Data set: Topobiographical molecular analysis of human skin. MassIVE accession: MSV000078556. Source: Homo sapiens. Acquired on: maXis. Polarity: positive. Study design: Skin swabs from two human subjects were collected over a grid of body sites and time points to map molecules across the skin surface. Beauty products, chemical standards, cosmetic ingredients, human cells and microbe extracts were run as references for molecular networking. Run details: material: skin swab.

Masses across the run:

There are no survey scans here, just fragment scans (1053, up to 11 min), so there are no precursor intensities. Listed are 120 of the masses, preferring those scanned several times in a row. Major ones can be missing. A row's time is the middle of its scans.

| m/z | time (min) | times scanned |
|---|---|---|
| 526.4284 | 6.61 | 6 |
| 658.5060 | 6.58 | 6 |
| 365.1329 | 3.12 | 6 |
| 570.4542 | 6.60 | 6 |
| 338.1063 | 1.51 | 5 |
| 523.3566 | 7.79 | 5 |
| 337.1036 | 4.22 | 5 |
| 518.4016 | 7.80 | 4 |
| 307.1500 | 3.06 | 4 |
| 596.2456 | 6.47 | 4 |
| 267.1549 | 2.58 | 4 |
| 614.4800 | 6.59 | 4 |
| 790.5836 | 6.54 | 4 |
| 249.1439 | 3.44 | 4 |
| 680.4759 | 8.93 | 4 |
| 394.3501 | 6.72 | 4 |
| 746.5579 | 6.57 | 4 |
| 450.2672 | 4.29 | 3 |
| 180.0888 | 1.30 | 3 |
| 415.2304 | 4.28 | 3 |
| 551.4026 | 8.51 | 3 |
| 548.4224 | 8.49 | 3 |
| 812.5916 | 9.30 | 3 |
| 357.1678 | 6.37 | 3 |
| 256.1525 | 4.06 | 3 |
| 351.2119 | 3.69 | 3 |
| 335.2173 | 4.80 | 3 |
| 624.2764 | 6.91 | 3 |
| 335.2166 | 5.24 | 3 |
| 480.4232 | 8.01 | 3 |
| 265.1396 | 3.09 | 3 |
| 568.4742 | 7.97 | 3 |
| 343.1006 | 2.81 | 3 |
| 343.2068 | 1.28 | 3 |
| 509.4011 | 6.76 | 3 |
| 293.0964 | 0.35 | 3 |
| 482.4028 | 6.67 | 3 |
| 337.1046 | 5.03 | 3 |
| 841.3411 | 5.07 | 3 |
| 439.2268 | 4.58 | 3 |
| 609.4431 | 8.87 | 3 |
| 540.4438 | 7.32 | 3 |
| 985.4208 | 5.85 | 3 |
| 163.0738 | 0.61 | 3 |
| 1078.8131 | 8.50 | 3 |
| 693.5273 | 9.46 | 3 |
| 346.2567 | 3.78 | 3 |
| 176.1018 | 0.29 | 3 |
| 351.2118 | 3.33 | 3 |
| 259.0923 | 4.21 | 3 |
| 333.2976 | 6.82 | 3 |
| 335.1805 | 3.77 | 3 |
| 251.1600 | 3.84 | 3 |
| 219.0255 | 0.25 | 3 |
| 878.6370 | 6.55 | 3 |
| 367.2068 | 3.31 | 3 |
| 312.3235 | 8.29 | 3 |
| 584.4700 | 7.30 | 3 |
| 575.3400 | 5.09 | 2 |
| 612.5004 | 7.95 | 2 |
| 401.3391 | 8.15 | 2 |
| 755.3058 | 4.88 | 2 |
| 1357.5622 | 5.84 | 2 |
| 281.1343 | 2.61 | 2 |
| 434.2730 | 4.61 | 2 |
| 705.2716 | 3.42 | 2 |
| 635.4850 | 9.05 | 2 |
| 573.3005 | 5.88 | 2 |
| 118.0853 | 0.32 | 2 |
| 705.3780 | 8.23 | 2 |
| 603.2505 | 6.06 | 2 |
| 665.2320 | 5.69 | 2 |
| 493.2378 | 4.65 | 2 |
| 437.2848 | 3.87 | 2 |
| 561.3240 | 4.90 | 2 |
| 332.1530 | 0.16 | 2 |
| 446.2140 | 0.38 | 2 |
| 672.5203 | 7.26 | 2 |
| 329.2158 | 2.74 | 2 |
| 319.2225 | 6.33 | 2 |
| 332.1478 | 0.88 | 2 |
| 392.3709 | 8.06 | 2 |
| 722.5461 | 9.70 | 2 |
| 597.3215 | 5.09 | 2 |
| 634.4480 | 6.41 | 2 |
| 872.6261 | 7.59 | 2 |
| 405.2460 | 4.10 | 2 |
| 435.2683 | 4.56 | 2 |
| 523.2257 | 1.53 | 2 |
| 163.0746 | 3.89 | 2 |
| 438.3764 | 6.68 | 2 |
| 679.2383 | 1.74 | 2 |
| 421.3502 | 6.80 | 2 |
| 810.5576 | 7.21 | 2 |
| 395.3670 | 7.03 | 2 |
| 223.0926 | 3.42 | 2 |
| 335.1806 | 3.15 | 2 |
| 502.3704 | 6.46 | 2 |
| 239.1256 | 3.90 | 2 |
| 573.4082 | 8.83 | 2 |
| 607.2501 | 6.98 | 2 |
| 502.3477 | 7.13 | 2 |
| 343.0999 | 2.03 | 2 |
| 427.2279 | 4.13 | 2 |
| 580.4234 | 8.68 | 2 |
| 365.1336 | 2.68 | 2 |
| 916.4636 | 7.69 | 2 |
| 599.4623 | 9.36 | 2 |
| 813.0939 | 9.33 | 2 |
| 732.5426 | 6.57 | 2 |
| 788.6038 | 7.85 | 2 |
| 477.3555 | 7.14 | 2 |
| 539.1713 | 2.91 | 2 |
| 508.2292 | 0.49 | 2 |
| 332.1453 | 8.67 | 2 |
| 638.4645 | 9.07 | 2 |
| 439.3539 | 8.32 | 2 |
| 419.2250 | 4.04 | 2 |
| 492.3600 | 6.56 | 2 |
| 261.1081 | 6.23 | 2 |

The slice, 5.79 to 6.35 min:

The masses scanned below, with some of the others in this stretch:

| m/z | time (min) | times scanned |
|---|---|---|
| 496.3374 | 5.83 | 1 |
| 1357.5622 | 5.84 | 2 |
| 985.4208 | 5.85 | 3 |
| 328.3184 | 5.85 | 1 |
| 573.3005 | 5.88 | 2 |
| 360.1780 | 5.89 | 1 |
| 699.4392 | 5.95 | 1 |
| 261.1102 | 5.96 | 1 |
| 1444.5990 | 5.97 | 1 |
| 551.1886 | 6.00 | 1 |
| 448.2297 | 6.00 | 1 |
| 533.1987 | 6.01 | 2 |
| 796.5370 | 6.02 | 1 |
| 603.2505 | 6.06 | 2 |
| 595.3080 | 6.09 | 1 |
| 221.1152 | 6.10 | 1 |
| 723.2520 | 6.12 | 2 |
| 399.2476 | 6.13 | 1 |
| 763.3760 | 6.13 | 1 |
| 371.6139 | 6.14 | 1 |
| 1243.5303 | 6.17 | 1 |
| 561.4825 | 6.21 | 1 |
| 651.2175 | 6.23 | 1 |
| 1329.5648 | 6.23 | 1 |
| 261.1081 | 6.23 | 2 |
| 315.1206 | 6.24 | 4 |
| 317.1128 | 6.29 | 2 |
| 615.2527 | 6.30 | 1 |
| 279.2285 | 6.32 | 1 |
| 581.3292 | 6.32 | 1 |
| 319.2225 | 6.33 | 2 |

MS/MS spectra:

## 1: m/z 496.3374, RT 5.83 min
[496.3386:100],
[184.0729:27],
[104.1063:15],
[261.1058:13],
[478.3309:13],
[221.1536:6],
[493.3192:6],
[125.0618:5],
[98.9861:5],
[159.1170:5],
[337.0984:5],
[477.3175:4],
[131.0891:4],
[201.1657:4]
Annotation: Ion formula probably C24H51NO7P+. (p = 0.87).
Annotated peaks:
496.3386: precursor
478.3309: C24H49NO6P+ (loss of H2O)
261.1058: C8H22O7P+
221.1536: C14H21O2+
159.1170: C12H15+
104.1063: C5H14NO+

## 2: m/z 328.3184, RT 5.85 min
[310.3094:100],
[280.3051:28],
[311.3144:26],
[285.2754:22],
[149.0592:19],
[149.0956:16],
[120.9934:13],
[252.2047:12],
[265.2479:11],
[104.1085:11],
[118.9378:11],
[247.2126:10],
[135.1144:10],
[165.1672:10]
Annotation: Ion formula probably C20H42NO2+.

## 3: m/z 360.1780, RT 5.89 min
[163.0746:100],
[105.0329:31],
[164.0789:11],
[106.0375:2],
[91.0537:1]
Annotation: Likely Di(propylene glycol) dibenzoate, CC(COCC(C)OC(=O)c1ccccc1)OC(=O)c1ccccc1 or a close isomer (C20H22O5, [M+NH4]+). (p = 0.83).
Annotated peaks:
163.0746: C10H11O2+
105.0329: C7H5O+
Chance of each structure for C20H22O5 [M+NH4]+:
Di(propylene glycol) dibenzoate, CC(COCC(C)OC(=O)c1ccccc1)OC(=O)c1ccccc1: 31%
2-(2-benzoyloxypropoxy)propyl benzoate, CC(COC(=O)c1ccccc1)OCC(C)OC(=O)c1ccccc1: 14%
2-(1-benzoyloxypropan-2-yloxy)propyl benzoate, CC(COC(=O)c1ccccc1)OC(C)COC(=O)c1ccccc1: 6%
3-(3-benzoyloxypropoxy)propyl benzoate, O=C(OCCCOCCCOC(=O)c1ccccc1)c1ccccc1: 4%
none of these: 45%

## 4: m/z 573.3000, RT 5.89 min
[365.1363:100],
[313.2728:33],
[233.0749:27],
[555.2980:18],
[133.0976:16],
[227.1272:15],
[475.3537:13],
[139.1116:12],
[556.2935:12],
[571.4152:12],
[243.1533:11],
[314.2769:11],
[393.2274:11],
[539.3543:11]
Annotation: Ion formula probably C25H50O12P+. This scan alone may not settle the call.

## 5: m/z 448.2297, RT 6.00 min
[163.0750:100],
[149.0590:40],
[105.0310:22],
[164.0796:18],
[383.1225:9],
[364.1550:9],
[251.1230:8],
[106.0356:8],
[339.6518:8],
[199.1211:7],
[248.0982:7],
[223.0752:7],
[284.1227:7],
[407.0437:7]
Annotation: Ion formula probably C24H34NO7+. This scan alone may not settle the call. (p = 0.69).
Annotated peaks:
364.1550: C22H22NO4+
223.0752: C15H11O2+
163.0750: C10H11O2+
149.0590: C9H9O2+
Chance of each structure for C24H30O7 [M+NH4]+:
CC(COCCOCCOCC(C)OC(=O)c1ccccc1)OC(=O)c1ccccc1: 27%
none of these: 73%

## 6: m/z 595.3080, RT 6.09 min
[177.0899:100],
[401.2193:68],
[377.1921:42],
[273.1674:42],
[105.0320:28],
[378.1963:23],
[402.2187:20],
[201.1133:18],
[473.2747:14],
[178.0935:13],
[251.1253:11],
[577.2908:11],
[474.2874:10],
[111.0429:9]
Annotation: Ion formula probably C31H47O11+. (p = 0.75).
Annotated peaks:
577.2908: C31H45O10+ (loss of H2O)
473.2747: C24H41O9+
401.2193: C20H33O8+
377.1921: C21H29O6+
273.1674: C14H25O5+
251.1253: C14H19O4+
201.1133: C10H17O4+
177.0899: C11H13O2+
111.0429: C6H7O2+
105.0320: C7H5O+

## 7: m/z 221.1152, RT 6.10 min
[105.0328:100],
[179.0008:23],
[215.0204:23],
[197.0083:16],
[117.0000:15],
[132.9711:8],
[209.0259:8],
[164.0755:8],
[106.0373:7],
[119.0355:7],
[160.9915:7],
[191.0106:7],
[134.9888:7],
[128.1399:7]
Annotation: Likely formula C13H16O3 ([M+H]+, ion C13H17O3+). This scan alone may not settle the call. (p = 0.71).
Annotated peaks:
105.0328: C7H5O+

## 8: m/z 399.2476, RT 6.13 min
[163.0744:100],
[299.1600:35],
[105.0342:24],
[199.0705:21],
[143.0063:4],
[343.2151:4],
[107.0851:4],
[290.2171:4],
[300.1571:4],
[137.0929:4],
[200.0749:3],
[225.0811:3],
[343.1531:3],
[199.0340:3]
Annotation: [M+H]+ of C18H39O7P, probably Tri(butoxyethyl)phosphate, CCCCOCCOP(=O)(OCCOCCCC)OCCOCCCC. (p = 0.74).
Annotated peaks:
299.1600: C12H28O6P+ (*OP(=O)(OCCOCCCC)OCCOCCCC)
199.0705: C6H16O5P+
163.0744: C10H11O2+
105.0342: C7H5O+
Chance of each structure for C18H39O7P [M+H]+:
Tri(butoxyethyl)phosphate, CCCCOCCOP(=O)(OCCOCCCC)OCCOCCCC: 80%
tris[1-(2-methylpropoxy)ethyl] phosphate, CC(C)COC(C)OP(=O)(OC(C)OCC(C)C)OC(C)OCC(C)C: 4%
tris[2-(2-methylpropoxy)ethyl] phosphate, CC(C)COCCOP(=O)(OCCOCC(C)C)OCCOCC(C)C: 4%
none of these: 12%

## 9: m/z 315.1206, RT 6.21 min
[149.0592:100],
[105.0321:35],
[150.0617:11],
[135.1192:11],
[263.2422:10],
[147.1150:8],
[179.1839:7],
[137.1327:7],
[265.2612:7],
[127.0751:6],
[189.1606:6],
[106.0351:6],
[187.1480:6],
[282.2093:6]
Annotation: [M+H]+ of C18H18O5, probably Diethylene glycol dibenzoate, O=C(OCCOCCOC(=O)c1ccccc1)c1ccccc1. (p = 0.79).
Annotated peaks:
149.0592: C9H9O2+ (*CCOC(=O)c1ccccc1)
147.1150: C11H15+
127.0751: C7H11O2+
105.0321: C7H5O+ benzoyl
Chance of each structure for C18H18O5 [M+H]+:
Diethylene glycol dibenzoate, O=C(OCCOCCOC(=O)c1ccccc1)c1ccccc1: 79%
none of these: 21%

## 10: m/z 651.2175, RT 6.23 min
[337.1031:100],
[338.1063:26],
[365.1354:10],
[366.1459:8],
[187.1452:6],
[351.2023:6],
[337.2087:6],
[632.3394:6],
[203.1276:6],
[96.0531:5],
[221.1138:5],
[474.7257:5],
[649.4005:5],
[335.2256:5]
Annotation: Ion formula probably C36H36NaO10+. This ion alone may not settle the call. (p = 0.61).
Annotated peaks:
203.1276: C10H19O4+

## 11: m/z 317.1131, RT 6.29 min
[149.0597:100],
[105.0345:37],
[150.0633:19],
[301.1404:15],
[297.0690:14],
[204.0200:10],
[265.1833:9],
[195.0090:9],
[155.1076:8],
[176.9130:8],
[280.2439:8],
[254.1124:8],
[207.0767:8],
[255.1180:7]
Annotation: Likely formula C15H21ClO5 ([M+H]+, ion C15H22ClO5+). This scan alone may not settle the call. (p = 0.71).
Annotated peaks:
207.0767: C9H16ClO3+
155.1076: C9H15O2+
149.0597: C9H9O2+
105.0345: C7H5O+
Chance of each structure for C15H21ClO5 [M+H]+:
2-[2-[2-(2-chloroethoxy)ethoxy]ethoxy]ethyl benzoate, O=C(OCCOCCOCCOCCCl)c1ccccc1 (in silico): 11%
none of these: 89%

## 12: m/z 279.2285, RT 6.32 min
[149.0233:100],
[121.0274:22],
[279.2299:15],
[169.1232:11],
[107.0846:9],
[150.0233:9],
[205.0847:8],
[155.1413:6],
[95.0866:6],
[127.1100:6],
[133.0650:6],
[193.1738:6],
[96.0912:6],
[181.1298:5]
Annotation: Ion formula probably C18H31O2+. This scan alone may not settle the call. Much of the strong signal is not assigned to this ion.

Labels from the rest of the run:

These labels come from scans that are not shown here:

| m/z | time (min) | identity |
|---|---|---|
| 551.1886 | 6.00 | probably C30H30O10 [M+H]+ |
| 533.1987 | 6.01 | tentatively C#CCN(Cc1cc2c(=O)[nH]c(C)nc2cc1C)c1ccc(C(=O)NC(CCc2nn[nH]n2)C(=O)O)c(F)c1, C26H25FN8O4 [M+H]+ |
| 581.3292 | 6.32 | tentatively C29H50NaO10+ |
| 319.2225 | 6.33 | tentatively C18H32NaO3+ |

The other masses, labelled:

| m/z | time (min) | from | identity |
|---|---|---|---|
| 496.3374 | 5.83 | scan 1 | tentatively C24H51NO7P+ |
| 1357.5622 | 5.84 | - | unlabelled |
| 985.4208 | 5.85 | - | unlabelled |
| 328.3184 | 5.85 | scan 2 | tentatively C20H42NO2+ |
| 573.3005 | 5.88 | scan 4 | tentatively C25H50O12P+ |
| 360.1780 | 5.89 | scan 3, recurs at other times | likely Di(propylene glycol) dibenzoate or an isomer, C20H22O5 [M+NH4]+, usually a lab contaminant (perhaps background, or a peak's tail) |
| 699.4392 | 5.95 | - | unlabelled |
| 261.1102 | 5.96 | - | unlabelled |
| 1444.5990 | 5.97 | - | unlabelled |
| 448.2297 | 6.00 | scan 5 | tentatively C24H34NO7+ |
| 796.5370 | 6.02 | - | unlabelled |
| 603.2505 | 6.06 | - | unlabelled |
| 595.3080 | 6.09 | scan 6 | tentatively C31H47O11+ |
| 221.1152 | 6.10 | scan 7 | probably C13H16O3 [M+H]+ |
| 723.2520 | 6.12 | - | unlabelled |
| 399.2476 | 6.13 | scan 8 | likely Tri(butoxyethyl)phosphate, C18H39O7P [M+H]+, usually a lab contaminant |
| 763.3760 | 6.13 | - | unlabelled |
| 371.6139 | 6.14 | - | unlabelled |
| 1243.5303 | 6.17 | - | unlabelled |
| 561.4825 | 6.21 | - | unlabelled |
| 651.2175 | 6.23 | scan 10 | tentatively C36H36NaO10+ |
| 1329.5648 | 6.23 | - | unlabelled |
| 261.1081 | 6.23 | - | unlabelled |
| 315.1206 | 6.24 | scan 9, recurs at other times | likely Diethylene glycol dibenzoate, C18H18O5 [M+H]+, usually a lab contaminant (perhaps background, or a peak's tail) |
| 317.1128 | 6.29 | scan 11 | probably C15H21ClO5 [M+H]+ |
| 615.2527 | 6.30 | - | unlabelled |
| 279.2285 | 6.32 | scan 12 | tentatively C18H31O2+ (the spectrum may be mixed) |